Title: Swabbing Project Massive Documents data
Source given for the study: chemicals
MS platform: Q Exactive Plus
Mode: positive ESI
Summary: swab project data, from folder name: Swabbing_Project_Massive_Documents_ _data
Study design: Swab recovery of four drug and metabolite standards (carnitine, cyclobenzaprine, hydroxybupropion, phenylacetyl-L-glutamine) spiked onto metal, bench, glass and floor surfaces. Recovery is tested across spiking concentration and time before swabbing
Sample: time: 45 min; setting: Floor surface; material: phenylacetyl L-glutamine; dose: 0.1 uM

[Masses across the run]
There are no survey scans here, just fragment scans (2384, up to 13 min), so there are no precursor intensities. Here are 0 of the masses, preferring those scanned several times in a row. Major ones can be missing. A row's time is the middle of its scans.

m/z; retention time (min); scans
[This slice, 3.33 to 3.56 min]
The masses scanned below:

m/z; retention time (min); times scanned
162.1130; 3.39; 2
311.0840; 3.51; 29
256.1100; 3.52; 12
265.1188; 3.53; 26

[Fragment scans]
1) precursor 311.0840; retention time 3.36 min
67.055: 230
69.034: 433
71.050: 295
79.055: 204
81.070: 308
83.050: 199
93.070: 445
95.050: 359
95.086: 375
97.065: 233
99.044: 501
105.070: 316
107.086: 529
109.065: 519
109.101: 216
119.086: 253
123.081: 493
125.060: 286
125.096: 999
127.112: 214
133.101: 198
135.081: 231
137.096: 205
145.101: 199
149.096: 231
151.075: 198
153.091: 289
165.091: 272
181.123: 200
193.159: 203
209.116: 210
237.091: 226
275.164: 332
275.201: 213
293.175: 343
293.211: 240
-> Small ions: 145.101 C11H13+, 119.086 C9H11+, 109.101 C8H13+, 107.086 C8H11+, 105.070 C8H9+, 95.086 C7H11+, 93.070 C7H9+, 83.050 C5H7O+, 81.070 C6H9+, 79.055 C6H7+, 71.050 C4H7O+, 69.034 C4H5O+, 67.055 C5H7+. Ranked ion formulas (unconfirmed): C19H16ClO2+, score 0.37; C18H16O3P+, score 0.32.

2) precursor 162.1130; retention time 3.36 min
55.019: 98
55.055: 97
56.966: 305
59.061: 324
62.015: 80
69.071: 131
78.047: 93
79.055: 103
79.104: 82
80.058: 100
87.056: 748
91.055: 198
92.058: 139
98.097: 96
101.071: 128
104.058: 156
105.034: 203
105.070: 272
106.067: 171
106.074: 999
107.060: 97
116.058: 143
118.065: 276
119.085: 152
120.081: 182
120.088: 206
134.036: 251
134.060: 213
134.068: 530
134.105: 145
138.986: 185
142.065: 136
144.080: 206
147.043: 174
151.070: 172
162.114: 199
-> Composition C7H16NO3+; not identified further. Much of the strong signal is not assigned to this ion.

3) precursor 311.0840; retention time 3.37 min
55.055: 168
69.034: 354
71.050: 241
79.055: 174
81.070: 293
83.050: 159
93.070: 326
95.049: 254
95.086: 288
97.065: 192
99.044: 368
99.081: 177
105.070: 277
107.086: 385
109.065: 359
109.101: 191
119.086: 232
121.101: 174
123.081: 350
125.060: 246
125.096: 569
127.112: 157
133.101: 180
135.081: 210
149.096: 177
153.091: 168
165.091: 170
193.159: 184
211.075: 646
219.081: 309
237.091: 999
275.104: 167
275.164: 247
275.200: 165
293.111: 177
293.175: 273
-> Small ions: 119.086 C9H11+, 109.101 C8H13+, 107.086 C8H11+, 105.070 C8H9+, 95.086 C7H11+, 93.070 C7H9+, 83.050 C5H7O+, 81.070 C6H9+, 79.055 C6H7+, 71.050 C4H7O+, 69.034 C4H5O+, 55.055 C4H7+. Ranked ion formulas (unconfirmed): C18H16O3P+, score 0.41; C19H16ClO2+, score 0.39.

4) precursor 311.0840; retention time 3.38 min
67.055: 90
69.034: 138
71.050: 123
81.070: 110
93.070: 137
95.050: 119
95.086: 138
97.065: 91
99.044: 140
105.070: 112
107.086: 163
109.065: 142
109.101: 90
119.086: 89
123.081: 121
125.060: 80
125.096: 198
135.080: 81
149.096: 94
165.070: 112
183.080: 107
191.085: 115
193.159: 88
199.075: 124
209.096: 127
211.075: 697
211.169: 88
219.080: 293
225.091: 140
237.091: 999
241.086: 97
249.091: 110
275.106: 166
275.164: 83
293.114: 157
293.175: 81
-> Mass differences fit HCl to 275.106. Small ions: 119.086 C9H11+, 109.101 C8H13+, 107.086 C8H11+, 105.070 C8H9+, 95.086 C7H11+, 93.070 C7H9+, 81.070 C6H9+, 71.050 C4H7O+, 69.034 C4H5O+, 67.055 C5H7+. Ranked ion formulas (unconfirmed): C18H16O3P+, score 0.45; C19H16ClO2+, score 0.42.

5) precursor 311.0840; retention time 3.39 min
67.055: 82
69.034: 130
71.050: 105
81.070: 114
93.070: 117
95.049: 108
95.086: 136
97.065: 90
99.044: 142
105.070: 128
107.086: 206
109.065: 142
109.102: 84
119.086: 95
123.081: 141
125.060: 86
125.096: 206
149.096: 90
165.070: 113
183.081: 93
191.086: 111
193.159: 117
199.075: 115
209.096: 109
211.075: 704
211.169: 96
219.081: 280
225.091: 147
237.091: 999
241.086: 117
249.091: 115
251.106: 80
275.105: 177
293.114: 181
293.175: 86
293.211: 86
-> Small ions: 119.086 C9H11+, 109.102 C8H13+, 107.086 C8H11+, 105.070 C8H9+, 95.086 C7H11+, 93.070 C7H9+, 81.070 C6H9+, 71.050 C4H7O+, 69.034 C4H5O+, 67.055 C5H7+. Ranked ion formulas (unconfirmed): C19H16ClO2+, score 0.39; C18H16O3P+, score 0.37.

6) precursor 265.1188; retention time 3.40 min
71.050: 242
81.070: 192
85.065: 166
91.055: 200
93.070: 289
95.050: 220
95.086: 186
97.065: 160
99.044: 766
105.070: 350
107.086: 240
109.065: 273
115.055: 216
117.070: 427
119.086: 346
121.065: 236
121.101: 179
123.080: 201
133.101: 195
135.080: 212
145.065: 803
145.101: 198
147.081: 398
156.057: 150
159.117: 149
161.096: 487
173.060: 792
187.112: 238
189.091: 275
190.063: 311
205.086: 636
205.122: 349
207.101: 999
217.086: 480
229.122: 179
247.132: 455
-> Best ion formula, uncertain: C13H17N2O4+.
Annotated peaks:
  71.050: C4H7O+
  81.070: C6H9+
  85.065: C5H9O+
  91.055: C7H7+
  93.070: C7H9+
  95.050: C6H7O+
  95.086: C7H11+
  97.065: C6H9O+
  99.044: C5H7O2+
  105.070: C8H9+
  107.086: C8H11+
  109.065: C7H9O+
  115.055: C9H7+
  117.070: C9H9+
  119.086: C9H11+
  121.065: C8H9O+
  121.101: C9H13+
  123.080: C8H11O+
  133.101: C10H13+
  135.080: C9H11O+
  145.065: C10H9O+
  145.101: C11H13+
  147.081: C10H11O+
  156.057: C11H8O+•
  159.117: C12H15+
  161.096: C11H13O+
  173.060: C11H9O2+ (C2H8N2O2 lost)
  189.091: C12H13O2+ (CH4N2O2 lost)
  190.063: C11H10O3+•
  205.086: C12H13O3+ (CH4N2O lost)
  207.101: C12H15O3+ (CH2N2O lost)

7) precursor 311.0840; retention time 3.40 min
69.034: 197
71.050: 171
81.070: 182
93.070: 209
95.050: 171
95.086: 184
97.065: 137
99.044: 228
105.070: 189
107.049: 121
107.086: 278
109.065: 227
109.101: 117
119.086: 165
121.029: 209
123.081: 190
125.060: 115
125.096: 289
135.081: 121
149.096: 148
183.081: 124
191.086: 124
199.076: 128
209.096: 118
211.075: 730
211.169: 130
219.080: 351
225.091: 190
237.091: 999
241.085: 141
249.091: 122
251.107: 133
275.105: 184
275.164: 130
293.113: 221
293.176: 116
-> Small ions: 119.086 C9H11+, 109.101 C8H13+, 107.086 C8H11+, 105.070 C8H9+, 95.086 C7H11+, 93.070 C7H9+, 81.070 C6H9+, 71.050 C4H7O+, 69.034 C4H5O+. Ranked ion formulas (unconfirmed): C18H16O3P+, score 0.48; C19H16ClO2+, score 0.42.

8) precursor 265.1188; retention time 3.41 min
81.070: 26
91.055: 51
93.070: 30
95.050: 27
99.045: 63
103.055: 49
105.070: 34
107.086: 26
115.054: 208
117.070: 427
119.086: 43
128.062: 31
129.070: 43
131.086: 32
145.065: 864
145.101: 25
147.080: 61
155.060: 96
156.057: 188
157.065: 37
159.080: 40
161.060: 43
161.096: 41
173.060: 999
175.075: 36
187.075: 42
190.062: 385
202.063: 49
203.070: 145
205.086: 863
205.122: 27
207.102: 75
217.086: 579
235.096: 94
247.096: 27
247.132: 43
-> C13H17N2O4+; most likely C13H16N2O4 as [M+H]+. No structure assigned.
Annotated peaks:
  91.055: C7H7+
  99.045: C5H7O2+
  103.055: C8H7+
  115.054: C9H7+
  117.070: C9H9+
  119.086: C9H11+
  129.070: C10H9+
  145.065: C10H9O+
  147.080: C10H11O+
  155.060: C10H7N2+
  156.057: C11H8O+•
  161.060: C10H9O2+
  161.096: C11H13O+
  173.060: C11H9O2+ (C2H8N2O2 lost)
  187.075: C12H11O2+ (CH6N2O2 lost)
  190.062: C11H10O3+•
  203.070: C12H11O3+ (CH6N2O lost)
  205.086: C12H13O3+ (CH4N2O lost)
  207.102: C12H15O3+ (CH2N2O lost)

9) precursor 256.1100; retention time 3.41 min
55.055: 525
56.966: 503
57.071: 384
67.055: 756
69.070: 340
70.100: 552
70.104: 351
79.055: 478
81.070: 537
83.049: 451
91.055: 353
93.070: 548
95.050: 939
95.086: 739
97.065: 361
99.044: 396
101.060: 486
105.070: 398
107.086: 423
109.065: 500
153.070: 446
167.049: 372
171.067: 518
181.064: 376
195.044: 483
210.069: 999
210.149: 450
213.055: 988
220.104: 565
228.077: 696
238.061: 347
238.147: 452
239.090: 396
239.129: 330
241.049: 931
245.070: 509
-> C13H19ClNO2+; most likely C13H18ClNO2 as [M+H]+. No structure assigned. A better scan would help confirm this.
Candidates for C13H18ClNO2 [M+H]+, with the chance of each:
  hydroxybupropion, CC(NC(C)(C)CO)C(=O)c1cccc(Cl)c1 0.10
  Radafaxine, CC1NC(C)(C)COC1(O)c1cccc(Cl)c1 0.09
  other 0.81
Annotated peaks:
  55.055: C4H7+
  57.071: C4H9+
  67.055: C5H7+
  69.070: C5H9+
  79.055: C6H7+
  81.070: C6H9+
  83.049: C5H7O+
  91.055: C7H7+
  93.070: C7H9+
  95.050: C6H7O+
  95.086: C7H11+
  97.065: C6H9O+
  99.044: C5H7O2+
  101.060: C5H9O2+
  105.070: C8H9+
  107.086: C8H11+
  109.065: C7H9O+
  167.049: C9H10ClN+•
  195.044: C10H10ClNO+•
  210.069: C11H13ClNO+ (C2H6O lost)
  213.055: C10H12ClNO2+•

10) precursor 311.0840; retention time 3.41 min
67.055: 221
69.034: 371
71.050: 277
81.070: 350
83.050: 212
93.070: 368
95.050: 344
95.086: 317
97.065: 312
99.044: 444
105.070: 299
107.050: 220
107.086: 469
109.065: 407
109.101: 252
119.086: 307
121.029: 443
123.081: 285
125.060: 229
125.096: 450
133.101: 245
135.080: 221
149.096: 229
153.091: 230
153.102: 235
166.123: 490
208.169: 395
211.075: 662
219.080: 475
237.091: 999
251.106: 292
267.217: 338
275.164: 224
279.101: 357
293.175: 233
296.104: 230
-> Small ions: 119.086 C9H11+, 109.101 C8H13+, 107.086 C8H11+, 105.070 C8H9+, 95.086 C7H11+, 93.070 C7H9+, 81.070 C6H9+, 71.050 C4H7O+, 69.034 C4H5O+, 67.055 C5H7+.

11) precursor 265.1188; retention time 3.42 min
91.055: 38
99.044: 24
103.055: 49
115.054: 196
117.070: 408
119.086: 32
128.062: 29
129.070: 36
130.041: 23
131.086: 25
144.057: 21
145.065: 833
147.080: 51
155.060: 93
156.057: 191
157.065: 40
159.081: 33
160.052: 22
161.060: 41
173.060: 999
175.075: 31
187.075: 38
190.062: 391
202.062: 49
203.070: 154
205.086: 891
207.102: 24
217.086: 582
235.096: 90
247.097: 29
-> C13H17N2O4+; most likely C13H16N2O4 as [M+H]+. No structure assigned.
Annotated peaks:
  103.055: C8H7+
  115.054: C9H7+
  117.070: C9H9+
  145.065: C10H9O+
  147.080: C10H11O+
  155.060: C10H7N2+
  156.057: C11H8O+•
  157.065: C11H9O+
  161.060: C10H9O2+
  173.060: C11H9O2+ (C2H8N2O2 lost)
  190.062: C11H10O3+•
  203.070: C12H11O3+ (CH6N2O lost)
  205.086: C12H13O3+ (CH4N2O lost)

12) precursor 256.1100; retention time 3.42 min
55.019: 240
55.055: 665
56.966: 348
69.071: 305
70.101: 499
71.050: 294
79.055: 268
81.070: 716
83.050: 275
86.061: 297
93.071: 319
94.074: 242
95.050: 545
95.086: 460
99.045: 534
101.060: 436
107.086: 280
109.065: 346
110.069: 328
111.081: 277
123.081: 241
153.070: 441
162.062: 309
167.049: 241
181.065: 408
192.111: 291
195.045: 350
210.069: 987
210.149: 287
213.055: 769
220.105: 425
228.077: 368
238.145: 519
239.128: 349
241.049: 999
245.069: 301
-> Best ion formula, uncertain: C13H19ClNO2+. A better scan would help confirm this.
Candidates for C13H18ClNO2 [M+H]+, with the chance of each:
  hydroxybupropion, CC(NC(C)(C)CO)C(=O)c1cccc(Cl)c1 0.09
  Radafaxine, CC1NC(C)(C)COC1(O)c1cccc(Cl)c1 0.08
  other 0.83
Annotated peaks:
  55.019: C3H3O+
  55.055: C4H7+
  69.071: C5H9+
  71.050: C4H7O+
  79.055: C6H7+
  81.070: C6H9+
  83.050: C5H7O+
  86.061: C4H8NO+
  93.071: C7H9+
  95.050: C6H7O+
  95.086: C7H11+
  99.045: C5H7O2+
  101.060: C5H9O2+
  107.086: C8H11+
  109.065: C7H9O+
  111.081: C7H11O+
  123.081: C8H11O+
  167.049: C9H10ClN+•
  181.065: C10H12ClN+•
  195.045: C10H10ClNO+•
  210.069: C11H13ClNO+ (C2H6O lost)
  213.055: C10H12ClNO2+•
  228.077: C11H15ClNO2+ (C2H4 lost)

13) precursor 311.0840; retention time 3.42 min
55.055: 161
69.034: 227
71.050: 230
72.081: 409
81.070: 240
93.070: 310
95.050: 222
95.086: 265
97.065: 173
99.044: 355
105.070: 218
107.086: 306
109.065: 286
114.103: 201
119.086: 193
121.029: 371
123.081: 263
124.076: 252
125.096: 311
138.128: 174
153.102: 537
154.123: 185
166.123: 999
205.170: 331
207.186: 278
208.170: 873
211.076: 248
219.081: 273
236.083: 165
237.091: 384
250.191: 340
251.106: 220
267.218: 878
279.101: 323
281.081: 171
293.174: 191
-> Small ions: 119.086 C9H11+, 107.086 C8H11+, 105.070 C8H9+, 95.086 C7H11+, 93.070 C7H9+, 81.070 C6H9+, 72.081 C4H10N+, 71.050 C4H7O+, 69.034 C4H5O+, 55.055 C4H7+.

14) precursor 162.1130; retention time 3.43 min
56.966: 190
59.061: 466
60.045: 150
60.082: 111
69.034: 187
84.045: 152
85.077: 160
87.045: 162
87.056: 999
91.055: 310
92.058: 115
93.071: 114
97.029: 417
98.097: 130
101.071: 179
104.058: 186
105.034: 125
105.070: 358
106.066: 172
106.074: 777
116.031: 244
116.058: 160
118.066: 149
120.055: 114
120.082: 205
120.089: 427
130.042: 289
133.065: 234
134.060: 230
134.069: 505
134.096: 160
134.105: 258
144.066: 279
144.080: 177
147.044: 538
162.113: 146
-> Best ion formula, uncertain: C7H16NO3+. Much of the strong signal is not assigned to this ion.

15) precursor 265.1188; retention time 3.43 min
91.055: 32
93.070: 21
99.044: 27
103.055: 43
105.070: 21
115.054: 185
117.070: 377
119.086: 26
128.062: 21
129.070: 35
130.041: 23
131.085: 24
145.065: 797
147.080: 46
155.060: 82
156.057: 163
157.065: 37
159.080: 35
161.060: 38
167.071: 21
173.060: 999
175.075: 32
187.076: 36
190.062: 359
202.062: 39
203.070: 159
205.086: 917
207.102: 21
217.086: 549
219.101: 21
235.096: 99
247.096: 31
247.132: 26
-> C13H17N2O4+; most likely C13H16N2O4 as [M+H]+. No structure assigned.
Annotated peaks:
  103.055: C8H7+
  115.054: C9H7+
  117.070: C9H9+
  145.065: C10H9O+
  147.080: C10H11O+
  155.060: C10H7N2+
  156.057: C11H8O+•
  173.060: C11H9O2+ (C2H8N2O2 lost)
  190.062: C11H10O3+•
  203.070: C12H11O3+ (CH6N2O lost)
  205.086: C12H13O3+ (CH4N2O lost)

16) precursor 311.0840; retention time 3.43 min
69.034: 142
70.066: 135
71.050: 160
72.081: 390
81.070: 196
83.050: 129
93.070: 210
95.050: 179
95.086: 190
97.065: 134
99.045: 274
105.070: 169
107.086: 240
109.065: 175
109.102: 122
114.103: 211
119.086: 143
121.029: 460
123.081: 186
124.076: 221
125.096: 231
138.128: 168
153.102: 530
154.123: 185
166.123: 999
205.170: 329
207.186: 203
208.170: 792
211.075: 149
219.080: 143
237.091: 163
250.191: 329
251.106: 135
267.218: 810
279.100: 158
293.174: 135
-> Small ions: 119.086 C9H11+, 109.102 C8H13+, 107.086 C8H11+, 105.070 C8H9+, 95.086 C7H11+, 93.070 C7H9+, 81.070 C6H9+, 72.081 C4H10N+, 71.050 C4H7O+, 70.066 C4H8N+, 69.034 C4H5O+.

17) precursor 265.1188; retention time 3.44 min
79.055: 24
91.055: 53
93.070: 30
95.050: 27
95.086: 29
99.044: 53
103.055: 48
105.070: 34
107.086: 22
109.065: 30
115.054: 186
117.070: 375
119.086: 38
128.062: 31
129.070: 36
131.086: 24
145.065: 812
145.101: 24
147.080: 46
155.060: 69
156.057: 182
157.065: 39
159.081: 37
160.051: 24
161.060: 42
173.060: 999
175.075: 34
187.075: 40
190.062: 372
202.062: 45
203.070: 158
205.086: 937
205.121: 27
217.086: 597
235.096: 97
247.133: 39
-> C13H17N2O4+; most likely C13H16N2O4 as [M+H]+. No structure assigned.
Annotated peaks:
  91.055: C7H7+
  99.044: C5H7O2+
  103.055: C8H7+
  115.054: C9H7+
  117.070: C9H9+
  145.065: C10H9O+
  147.080: C10H11O+
  155.060: C10H7N2+
  156.057: C11H8O+•
  161.060: C10H9O2+
  173.060: C11H9O2+ (C2H8N2O2 lost)
  187.075: C12H11O2+ (CH6N2O2 lost)
  190.062: C11H10O3+•
  203.070: C12H11O3+ (CH6N2O lost)
  205.086: C12H13O3+ (CH4N2O lost)

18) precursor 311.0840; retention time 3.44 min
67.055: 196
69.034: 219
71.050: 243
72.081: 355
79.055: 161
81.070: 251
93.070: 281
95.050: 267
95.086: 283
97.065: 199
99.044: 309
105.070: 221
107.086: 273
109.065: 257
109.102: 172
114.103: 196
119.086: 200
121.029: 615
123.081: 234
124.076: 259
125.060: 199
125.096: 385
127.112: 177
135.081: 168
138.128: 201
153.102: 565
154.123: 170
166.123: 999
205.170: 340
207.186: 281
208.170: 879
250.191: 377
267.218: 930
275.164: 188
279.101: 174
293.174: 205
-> Small ions: 119.086 C9H11+, 109.102 C8H13+, 107.086 C8H11+, 105.070 C8H9+, 95.086 C7H11+, 93.070 C7H9+, 81.070 C6H9+, 79.055 C6H7+, 72.081 C4H10N+, 71.050 C4H7O+, 69.034 C4H5O+, 67.055 C5H7+.

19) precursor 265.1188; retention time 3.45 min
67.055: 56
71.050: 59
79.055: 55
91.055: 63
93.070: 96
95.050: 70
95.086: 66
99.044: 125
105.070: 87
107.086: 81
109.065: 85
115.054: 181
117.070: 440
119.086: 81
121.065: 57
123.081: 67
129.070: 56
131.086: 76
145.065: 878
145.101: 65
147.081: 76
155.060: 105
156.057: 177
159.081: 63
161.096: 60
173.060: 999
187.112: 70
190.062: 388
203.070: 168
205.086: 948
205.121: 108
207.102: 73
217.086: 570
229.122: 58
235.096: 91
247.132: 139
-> C13H17N2O4+; most likely C13H16N2O4 as [M+H]+. No structure assigned.
Annotated peaks:
  67.055: C5H7+
  71.050: C4H7O+
  79.055: C6H7+
  91.055: C7H7+
  93.070: C7H9+
  95.050: C6H7O+
  95.086: C7H11+
  99.044: C5H7O2+
  105.070: C8H9+
  107.086: C8H11+
  109.065: C7H9O+
  115.054: C9H7+
  117.070: C9H9+
  119.086: C9H11+
  121.065: C8H9O+
  123.081: C8H11O+
  129.070: C10H9+
  131.086: C10H11+
  145.065: C10H9O+
  145.101: C11H13+
  147.081: C10H11O+
  155.060: C10H7N2+
  156.057: C11H8O+•
  159.081: C11H11O+
  161.096: C11H13O+
  173.060: C11H9O2+ (C2H8N2O2 lost)
  190.062: C11H10O3+•
  203.070: C12H11O3+ (CH6N2O lost)
  205.086: C12H13O3+ (CH4N2O lost)
  207.102: C12H15O3+ (CH2N2O lost)

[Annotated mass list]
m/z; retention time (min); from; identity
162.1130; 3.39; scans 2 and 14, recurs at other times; probably C7H16NO3+ (the spectrum may be mixed) (perhaps background, or a peak's tail)
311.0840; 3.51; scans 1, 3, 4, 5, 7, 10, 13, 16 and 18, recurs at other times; no label (perhaps background, or a peak's tail)
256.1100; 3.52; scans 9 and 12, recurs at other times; probably C13H18ClNO2 [M+H]+ (perhaps background, or a peak's tail)
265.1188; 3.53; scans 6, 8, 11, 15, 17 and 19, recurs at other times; probably C13H16N2O4 [M+H]+ (perhaps background, or a peak's tail)